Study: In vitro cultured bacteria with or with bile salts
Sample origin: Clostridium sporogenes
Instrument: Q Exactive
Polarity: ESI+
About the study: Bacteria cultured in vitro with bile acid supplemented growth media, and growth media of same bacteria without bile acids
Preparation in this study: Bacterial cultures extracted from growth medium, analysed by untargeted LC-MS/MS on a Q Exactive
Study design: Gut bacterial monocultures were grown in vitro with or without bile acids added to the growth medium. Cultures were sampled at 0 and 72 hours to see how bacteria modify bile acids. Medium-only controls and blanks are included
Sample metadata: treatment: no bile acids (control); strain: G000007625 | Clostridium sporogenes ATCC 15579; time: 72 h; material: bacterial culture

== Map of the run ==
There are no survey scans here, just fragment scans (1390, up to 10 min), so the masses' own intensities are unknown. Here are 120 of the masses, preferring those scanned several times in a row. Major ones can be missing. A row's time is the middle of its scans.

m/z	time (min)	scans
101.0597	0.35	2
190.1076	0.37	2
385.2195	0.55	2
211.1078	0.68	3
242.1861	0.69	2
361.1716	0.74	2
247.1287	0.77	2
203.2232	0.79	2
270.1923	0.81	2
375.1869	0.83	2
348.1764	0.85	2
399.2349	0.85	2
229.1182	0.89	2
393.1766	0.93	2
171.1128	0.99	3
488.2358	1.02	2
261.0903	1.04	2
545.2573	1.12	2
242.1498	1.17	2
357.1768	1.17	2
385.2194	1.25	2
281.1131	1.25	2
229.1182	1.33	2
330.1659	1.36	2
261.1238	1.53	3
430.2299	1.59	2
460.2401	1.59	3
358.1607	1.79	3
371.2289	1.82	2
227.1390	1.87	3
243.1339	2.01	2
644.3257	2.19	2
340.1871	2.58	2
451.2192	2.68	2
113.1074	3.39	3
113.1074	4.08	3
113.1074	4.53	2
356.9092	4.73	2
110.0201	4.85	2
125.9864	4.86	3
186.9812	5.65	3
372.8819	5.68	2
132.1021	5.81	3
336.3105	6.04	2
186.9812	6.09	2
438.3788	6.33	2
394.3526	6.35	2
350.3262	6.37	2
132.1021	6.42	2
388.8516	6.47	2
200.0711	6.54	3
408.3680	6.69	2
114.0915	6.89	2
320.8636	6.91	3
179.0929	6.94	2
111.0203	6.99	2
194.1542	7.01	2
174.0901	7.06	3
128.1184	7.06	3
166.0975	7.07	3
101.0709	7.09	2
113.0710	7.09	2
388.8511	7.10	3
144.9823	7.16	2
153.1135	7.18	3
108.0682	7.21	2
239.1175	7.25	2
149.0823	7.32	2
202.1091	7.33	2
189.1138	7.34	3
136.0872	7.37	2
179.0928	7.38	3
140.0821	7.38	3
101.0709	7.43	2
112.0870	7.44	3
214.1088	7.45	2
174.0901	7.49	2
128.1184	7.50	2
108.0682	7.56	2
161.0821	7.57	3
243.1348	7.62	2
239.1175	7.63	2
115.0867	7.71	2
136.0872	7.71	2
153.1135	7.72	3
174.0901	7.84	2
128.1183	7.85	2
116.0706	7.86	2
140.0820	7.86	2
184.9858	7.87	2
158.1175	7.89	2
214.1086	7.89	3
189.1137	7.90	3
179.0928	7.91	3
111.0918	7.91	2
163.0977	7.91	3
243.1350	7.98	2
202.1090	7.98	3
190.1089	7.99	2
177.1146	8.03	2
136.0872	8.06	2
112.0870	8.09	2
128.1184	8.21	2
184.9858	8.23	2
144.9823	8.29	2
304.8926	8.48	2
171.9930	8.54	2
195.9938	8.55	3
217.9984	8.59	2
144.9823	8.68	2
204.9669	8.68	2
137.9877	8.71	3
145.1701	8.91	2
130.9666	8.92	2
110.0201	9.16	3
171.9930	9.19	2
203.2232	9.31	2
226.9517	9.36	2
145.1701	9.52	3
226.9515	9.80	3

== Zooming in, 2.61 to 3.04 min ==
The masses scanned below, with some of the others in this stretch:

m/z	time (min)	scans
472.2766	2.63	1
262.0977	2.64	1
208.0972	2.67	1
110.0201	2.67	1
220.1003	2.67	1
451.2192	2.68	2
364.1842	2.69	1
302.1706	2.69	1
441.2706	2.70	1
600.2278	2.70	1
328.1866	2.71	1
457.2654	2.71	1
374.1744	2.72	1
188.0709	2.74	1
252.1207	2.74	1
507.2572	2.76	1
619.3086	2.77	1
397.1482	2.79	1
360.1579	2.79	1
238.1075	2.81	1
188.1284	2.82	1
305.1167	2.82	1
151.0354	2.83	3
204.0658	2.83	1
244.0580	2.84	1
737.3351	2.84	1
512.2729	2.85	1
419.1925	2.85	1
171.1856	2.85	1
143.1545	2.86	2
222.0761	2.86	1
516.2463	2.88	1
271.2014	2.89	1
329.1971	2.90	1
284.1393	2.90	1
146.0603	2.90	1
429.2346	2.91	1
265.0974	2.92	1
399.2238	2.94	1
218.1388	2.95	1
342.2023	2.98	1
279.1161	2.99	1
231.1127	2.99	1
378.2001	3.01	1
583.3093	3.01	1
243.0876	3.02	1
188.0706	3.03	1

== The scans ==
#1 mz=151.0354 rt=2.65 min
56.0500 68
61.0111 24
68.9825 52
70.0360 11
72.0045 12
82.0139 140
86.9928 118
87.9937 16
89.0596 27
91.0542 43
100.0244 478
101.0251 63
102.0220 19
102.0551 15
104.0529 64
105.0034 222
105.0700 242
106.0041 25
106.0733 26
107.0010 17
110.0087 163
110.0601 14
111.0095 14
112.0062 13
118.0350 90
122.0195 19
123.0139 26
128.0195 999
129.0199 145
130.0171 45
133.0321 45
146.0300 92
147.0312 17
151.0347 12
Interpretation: Reads as magnesium adduct ion (MgC5H7N2O2+). (p = 0.79)

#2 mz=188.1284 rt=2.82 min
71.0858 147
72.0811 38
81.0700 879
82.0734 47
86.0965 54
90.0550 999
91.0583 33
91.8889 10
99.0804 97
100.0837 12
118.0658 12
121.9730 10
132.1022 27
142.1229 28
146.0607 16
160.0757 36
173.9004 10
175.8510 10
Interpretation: Likely formula C9H17NO3 ([M+H]+, ion C9H18NO3+). (p = 0.98). Class: Carboxylic acids and derivatives.
Assigned peaks: 71.0858 C5H11+ (loss of C4H7NO3); 81.0700 C6H9+ (loss of C3H9NO3); 86.0965 C5H12N+ (loss of C4H6O3); 90.0550 C3H8NO2+ (loss of C6H10O); 99.0804 C6H11O+ (loss of C3H7NO2)
Chance of each structure for C9H17NO3 [M+H]+: 0.16 2-(4-methylpentanoylamino)propanoic acid, CC(C)CCC(=O)NC(C)C(=O)O (in silico); 0.04 2-(hexanoylamino)propanoic acid, CCCCCC(=O)NC(C)C(=O)O; 0.80 something else

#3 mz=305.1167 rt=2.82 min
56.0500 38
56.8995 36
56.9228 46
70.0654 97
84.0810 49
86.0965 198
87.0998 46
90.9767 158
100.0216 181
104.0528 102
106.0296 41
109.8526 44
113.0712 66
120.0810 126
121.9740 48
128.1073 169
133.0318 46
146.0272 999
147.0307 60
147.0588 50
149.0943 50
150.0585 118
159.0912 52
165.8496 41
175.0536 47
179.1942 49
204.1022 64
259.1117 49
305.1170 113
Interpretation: Likely formula C12H20N2O5S ([M+H]+, ion C12H21N2O5S+). (p = 0.93).
Assigned peaks: 70.0654 C4H8N+; 84.0810 C5H10N+; 86.0965 C5H12N+; 100.0216 C4H6NS+; 104.0528 C4H10NS+; 106.0296 C6H4NO+; 113.0712 C5H9N2O+ (loss of C7H12O4S); 120.0810 C8H10N+ (loss of C4H11NO5S); 128.1073 C7H14NO+ (loss of C5H7NO4S); 133.0318 C5H9O2S+ (loss of C7H12N2O3); 146.0272 C5H8NO2S+ (loss of C7H13NO3); 147.0588 C5H11N2OS+ (loss of C7H10O4); 150.0585 C5H12NO2S+ (loss of C7H9NO3); 159.0912 C10H11N2+; 175.0536 C6H11N2O2S+ (loss of C6H10O3); 204.1022 C12H14NO2+; 259.1117 C11H19N2O3S+ (loss of CH2O2); 305.1170 C12H21N2O5S+ precursor

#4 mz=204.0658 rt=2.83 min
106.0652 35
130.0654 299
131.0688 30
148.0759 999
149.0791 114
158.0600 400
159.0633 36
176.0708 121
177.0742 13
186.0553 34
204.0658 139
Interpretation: Composition C11H10NO3+; not identified further. (p = 1.00).
Assigned peaks: 130.0654 C9H8N+ (loss of C2H2O3); 148.0759 C9H10NO+ (loss of C2O2); 158.0600 C10H8NO+ (loss of CH2O2); 176.0708 C10H10NO2+ (loss of CO); 204.0658 C11H10NO3+ precursor

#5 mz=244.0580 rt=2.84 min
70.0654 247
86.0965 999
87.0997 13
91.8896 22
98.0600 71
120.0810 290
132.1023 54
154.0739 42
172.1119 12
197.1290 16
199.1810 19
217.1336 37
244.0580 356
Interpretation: Composition C11H11NNaO4+; not identified further. This ion alone may not settle the call. Some main peaks are unassigned, so the spectrum may be mixed.

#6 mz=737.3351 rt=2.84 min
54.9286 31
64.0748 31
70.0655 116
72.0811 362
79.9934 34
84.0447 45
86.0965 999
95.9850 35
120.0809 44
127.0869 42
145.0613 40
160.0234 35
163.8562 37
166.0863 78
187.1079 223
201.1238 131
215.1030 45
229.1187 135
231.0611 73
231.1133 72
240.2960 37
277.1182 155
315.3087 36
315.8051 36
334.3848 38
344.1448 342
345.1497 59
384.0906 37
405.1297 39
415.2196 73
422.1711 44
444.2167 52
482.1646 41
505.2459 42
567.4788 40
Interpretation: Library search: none. Formula: undetermined. Fragments with one fitting formula: 86.0965 C5H12N+, 72.0811 C4H10N+, 70.0655 C4H8N+. Possible markers: 86.0965 (leucine or isoleucine immonium).

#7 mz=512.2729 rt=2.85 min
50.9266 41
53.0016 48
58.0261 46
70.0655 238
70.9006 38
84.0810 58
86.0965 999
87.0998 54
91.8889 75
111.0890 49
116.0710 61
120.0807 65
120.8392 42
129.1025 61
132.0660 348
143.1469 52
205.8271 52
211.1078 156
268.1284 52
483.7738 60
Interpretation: Likely formula C23H37N5O8 ([M+H]+, ion C23H38N5O8+). (p = 0.91).
Assigned peaks: 53.0016 C3HO+; 70.0655 C4H8N+; 84.0810 C5H10N+; 86.0965 C5H12N+; 116.0710 C5H10NO2+; 120.0807 C8H10N+; 129.1025 C6H13N2O+; 132.0660 C5H10NO3+; 211.1078 C10H15N2O3+; 268.1284 C12H18N3O4+

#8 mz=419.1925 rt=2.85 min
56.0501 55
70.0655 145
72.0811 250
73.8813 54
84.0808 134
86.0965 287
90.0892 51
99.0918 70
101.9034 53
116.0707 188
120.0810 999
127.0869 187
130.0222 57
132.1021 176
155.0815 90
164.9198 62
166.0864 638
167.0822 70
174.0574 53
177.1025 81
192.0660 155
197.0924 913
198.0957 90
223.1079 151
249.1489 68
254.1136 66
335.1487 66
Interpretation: Likely formula C20H26N4O6 ([M+H]+, ion C20H27N4O6+). This scan alone may not settle the call. (p = 0.89).
Assigned peaks: 56.0501 C3H6N+; 70.0655 C4H8N+; 72.0811 C4H10N+; 84.0808 C5H10N+; 86.0965 C5H12N+; 99.0918 C5H11N2+; 116.0707 C5H10NO2+; 120.0810 C8H10N+; 127.0869 C6H11N2O+; 132.1021 C6H14NO2+; 155.0815 C7H11N2O2+; 166.0864 C9H12NO2+; 167.0822 C8H11N2O2+; 177.1025 C10H13N2O+; 192.0660 C10H10NO3+; 197.0924 C9H13N2O3+; 223.1079 C11H15N2O3+ (loss of C9H12N2O3); 249.1489 C15H21O3+ (loss of C5H6N4O3); 254.1136 C11H16N3O4+ (loss of C9H11NO2); 335.1487 C18H23O6+ (loss of C2H4N4)

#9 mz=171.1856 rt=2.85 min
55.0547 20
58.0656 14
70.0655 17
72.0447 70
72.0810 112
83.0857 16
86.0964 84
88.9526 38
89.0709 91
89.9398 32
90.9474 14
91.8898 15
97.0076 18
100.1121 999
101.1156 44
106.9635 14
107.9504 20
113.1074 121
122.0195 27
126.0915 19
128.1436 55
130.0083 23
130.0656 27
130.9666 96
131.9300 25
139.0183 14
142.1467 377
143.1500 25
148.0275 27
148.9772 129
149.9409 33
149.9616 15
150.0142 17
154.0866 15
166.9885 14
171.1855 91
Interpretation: Likely formula C10H22N2 ([M+H]+, ion C10H23N2+). (p = 0.88).
Assigned peaks: 72.0810 C4H10N+ (loss of C6H13N); 86.0964 C5H12N+ (loss of C5H11N); 100.1121 C6H14N+ (loss of C4H9N); 113.1074 C6H13N2+ (loss of C4H10); 128.1436 C8H18N+ (loss of C2H5N); 171.1855 C10H23N2+ precursor
Chance of each structure for C10H22N2 [M+H]+: 0.17 N,N,N',N'-tetraethylethene-1,2-diamine, CCN(C=CN(CC)CC)CC; 0.83 something else

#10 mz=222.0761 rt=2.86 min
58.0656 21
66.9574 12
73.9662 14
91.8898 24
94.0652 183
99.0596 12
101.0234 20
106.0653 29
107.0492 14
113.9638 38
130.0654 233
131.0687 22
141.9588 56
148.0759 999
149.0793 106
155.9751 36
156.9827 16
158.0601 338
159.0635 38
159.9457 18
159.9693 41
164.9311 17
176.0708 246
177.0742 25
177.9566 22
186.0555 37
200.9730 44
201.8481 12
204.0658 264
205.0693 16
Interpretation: Likely formula C11H11NO4 ([M+H]+, ion C11H12NO4+). (p = 0.95).
Assigned peaks: 94.0652 C6H8N+ (loss of C5H4O4); 130.0654 C9H8N+ (loss of C2H4O4); 148.0759 C9H10NO+ (loss of C2H2O3); 158.0601 C10H8NO+ (loss of CH2O2 + H2O); 176.0708 C10H10NO2+ (loss of CH2O2); 204.0658 C11H10NO3+ (loss of H2O)

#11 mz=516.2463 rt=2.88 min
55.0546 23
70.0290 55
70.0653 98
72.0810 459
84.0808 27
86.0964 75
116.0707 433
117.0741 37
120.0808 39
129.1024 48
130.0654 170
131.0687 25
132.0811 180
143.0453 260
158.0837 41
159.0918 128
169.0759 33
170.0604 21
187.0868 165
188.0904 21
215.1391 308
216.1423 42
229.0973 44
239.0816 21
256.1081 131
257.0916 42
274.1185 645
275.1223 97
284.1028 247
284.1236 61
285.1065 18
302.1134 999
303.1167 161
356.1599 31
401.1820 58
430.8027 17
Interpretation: Likely formula C25H33N5O7 ([M+H]+, ion C25H34N5O7+). (p = 0.97).
Assigned peaks: 70.0290 C3H4NO+; 70.0653 C4H8N+; 72.0810 C4H10N+; 86.0964 C5H12N+; 116.0707 C5H10NO2+; 129.1024 C6H13N2O+; 130.0654 C9H8N+; 132.0811 C9H10N+; 143.0453 C5H7N2O3+; 159.0918 C10H11N2+; 187.0868 C11H11N2O+; 215.1391 C10H19N2O3+; 229.0973 C13H13N2O2+; 256.1081 C14H14N3O2+; 257.0916 C14H13N2O3+; 274.1185 C14H16N3O3+; 284.1028 C15H14N3O3+; 284.1236 C12H18N3O5+; 302.1134 C15H16N3O4+; 401.1820 C20H25N4O5+ (loss of C5H9NO2)
Chance of each structure for C25H33N5O7 [M+H]+: 0.22 CC(C)C(NC(=O)C(Cc1c[nH]c2ccccc12)NC(=O)C(N)CC(=O)O)C(=O)N1CCCC1C(=O)O (in silico); 0.78 something else

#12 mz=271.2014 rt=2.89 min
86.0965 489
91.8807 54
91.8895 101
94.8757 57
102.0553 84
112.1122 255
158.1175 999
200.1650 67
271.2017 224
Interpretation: Likely formula C14H26N2O3 ([M+H]+, ion C14H27N2O3+). (p = 0.96).
Assigned peaks: 86.0965 C5H12N+ (loss of C9H15NO3); 102.0553 C4H8NO2+ (loss of C10H19NO); 112.1122 C7H14N+ (loss of C7H13NO3); 158.1175 C8H16NO2+ (loss of C6H11NO); 200.1650 C11H22NO2+ (loss of C3H5NO); 271.2017 C14H27N2O3+ precursor
Chance of each structure for C14H26N2O3 [M+H]+: 0.45 CC(C)CC(NC(C)C(=O)NC1CCCC1)C(=O)O; 0.19 CC(C)CC(NC(C)C(=O)N1CCCCC1)C(=O)O; 0.36 something else

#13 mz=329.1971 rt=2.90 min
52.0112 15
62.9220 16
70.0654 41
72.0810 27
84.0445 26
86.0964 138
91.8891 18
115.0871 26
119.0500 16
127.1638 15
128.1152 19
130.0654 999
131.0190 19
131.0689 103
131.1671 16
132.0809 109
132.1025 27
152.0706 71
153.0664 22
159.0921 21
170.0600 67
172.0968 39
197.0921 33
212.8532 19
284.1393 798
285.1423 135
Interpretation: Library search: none. Ranked ion formulas (unconfirmed): C18H25N4O2+, score 0.49. Neutral losses: C2H7N to 284.1393. Fragments with one fitting formula: 152.0706 C8H10NO2+, 132.0809 C9H10N+, 130.0654 C9H8N+, 86.0964 C5H12N+. Possible markers: 130.0654 (indole methylene).

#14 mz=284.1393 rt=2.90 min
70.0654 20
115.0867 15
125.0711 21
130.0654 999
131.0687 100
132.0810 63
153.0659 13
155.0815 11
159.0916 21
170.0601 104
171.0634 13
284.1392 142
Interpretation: C16H17N3O2, seen as [M+H]+. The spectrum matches cyclo(L-Trp-L-Pro), O=C1NC(Cc2c[nH]c3ccccc23)C(=O)N2CCCC12 (MSI level 2).
Assigned peaks: 115.0867 C5H11N2O+ (loss of C11H7NO); 125.0711 C6H9N2O+ (loss of C10H9NO); 130.0654 C9H8N+ indolylmethyl (quinolinium); 132.0810 C9H10N+ (piece *Cc1c[nH]c2ccccc12); 153.0659 C7H9N2O2+ (piece *C1NC(=O)C2CCCN2C1=O); 155.0815 C7H11N2O2+ (piece *C1NC(=O)C2CCCN2C1=O); 159.0916 C10H11N2+ tryptophan immonium; 170.0601 C11H8NO+ (loss of C5H10N2O); 284.1392 C16H18N3O2+ precursor

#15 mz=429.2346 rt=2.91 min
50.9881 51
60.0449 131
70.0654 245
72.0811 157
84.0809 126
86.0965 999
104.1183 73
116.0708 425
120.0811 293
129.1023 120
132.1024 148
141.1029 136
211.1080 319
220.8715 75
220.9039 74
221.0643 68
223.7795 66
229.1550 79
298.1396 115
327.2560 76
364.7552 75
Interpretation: Best ion formula, uncertain: C19H33N4O7+. (p = 0.59).
Assigned peaks: 60.0449 C2H6NO+; 70.0654 C4H8N+; 72.0811 C4H10N+; 84.0809 C5H10N+; 86.0965 C5H12N+; 104.1183 C4H14N3+; 116.0708 C5H10NO2+; 120.0811 C8H10N+; 129.1023 C6H13N2O+; 132.1024 C6H14NO2+; 141.1029 C7H13N2O+; 211.1080 C10H15N2O3+; 229.1550 C11H21N2O3+; 298.1396 C13H20N3O5+ (loss of C6H13NO2)

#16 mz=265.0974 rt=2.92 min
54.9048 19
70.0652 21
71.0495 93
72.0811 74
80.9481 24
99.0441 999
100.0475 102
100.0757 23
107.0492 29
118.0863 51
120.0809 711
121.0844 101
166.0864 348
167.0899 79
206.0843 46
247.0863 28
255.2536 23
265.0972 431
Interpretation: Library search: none. Formula: undetermined. Fragments with one fitting formula: 118.0863 C5H12NO2+, 99.0441 C5H7O2+, 72.0811 C4H10N+, 71.0495 C4H7O+.

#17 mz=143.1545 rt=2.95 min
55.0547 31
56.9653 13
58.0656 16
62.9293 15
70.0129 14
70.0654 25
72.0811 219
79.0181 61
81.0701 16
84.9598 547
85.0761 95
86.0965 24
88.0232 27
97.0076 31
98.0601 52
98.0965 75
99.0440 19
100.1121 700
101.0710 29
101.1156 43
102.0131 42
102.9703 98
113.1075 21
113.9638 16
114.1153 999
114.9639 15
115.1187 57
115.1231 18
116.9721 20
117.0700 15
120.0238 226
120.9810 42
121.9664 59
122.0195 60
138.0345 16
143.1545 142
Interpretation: Likely formula C8H18N2 ([M+H]+, ion C8H19N2+). (p = 0.74).
Assigned peaks: 72.0811 C4H10N+ (loss of C4H9N); 85.0761 C4H9N2+ (loss of C4H10); 98.0965 C6H12N+ (loss of C2H7N); 100.1121 C6H14N+ (loss of C2H5N); 143.1545 C8H19N2+ precursor

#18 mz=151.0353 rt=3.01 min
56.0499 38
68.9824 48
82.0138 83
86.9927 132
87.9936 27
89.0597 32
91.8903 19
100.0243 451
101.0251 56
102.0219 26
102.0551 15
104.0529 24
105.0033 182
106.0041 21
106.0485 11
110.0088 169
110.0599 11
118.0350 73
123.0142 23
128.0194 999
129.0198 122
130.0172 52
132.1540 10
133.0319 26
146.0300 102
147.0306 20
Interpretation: Reads as magnesium adduct ion (MgC5H7N2O2+). (p = 0.79)

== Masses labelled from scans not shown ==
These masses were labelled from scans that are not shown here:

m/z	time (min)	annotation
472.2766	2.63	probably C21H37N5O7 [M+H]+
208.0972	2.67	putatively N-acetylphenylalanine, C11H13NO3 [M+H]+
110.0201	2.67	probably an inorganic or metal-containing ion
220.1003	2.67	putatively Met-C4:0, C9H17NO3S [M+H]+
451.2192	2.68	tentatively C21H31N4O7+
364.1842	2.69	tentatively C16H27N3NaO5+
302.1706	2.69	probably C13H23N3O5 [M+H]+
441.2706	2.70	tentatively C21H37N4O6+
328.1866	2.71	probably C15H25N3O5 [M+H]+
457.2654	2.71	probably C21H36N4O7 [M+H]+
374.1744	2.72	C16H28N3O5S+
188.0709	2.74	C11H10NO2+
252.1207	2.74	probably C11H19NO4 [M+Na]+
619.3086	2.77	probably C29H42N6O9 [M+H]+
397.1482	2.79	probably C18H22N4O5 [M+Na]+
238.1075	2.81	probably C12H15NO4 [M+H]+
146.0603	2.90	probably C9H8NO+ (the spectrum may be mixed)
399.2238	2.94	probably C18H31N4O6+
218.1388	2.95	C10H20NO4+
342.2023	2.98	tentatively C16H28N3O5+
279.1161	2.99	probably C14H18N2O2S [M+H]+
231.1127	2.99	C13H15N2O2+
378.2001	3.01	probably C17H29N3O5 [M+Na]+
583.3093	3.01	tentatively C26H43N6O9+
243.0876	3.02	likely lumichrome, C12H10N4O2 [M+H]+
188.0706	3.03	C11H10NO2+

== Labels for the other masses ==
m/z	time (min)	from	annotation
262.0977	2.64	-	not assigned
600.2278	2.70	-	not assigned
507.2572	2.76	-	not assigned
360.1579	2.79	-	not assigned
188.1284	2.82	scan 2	probably C9H17NO3 [M+H]+
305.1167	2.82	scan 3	probably C12H20N2O5S [M+H]+
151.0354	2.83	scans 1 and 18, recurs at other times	probably a magnesium adduct ion (perhaps background, or a peak's tail)
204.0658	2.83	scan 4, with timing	probably [M+H-H2O]+ of the molecule that gives 222.0761 (C11H11NO4)
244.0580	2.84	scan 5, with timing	probably [M+Na]+ of the molecule that gives 222.0761 (C11H11NO4)
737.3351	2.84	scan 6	not assigned
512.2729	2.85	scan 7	probably C23H37N5O8 [M+H]+
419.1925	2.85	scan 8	probably C20H26N4O6 [M+H]+
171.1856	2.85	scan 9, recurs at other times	probably C10H22N2 [M+H]+ (perhaps background, or a peak's tail)
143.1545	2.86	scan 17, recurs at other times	probably C8H18N2 [M+H]+ (perhaps background, or a peak's tail)
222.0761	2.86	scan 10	probably C11H11NO4 [M+H]+
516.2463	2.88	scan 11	probably C25H33N5O7 [M+H]+
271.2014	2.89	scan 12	probably C14H26N2O3 [M+H]+
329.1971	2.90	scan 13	not assigned
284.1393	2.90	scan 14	putatively cyclo(L-Trp-L-Pro), C16H17N3O2 [M+H]+
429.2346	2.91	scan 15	tentatively C19H33N4O7+
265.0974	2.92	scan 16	not assigned

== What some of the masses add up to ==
- At 2.86 min, 3 masses probably come from one molecule, C11H11NO4: 222.0761 [M+H]+, 244.0580 [M+Na]+ and 204.0658 [M+H-H2O]+.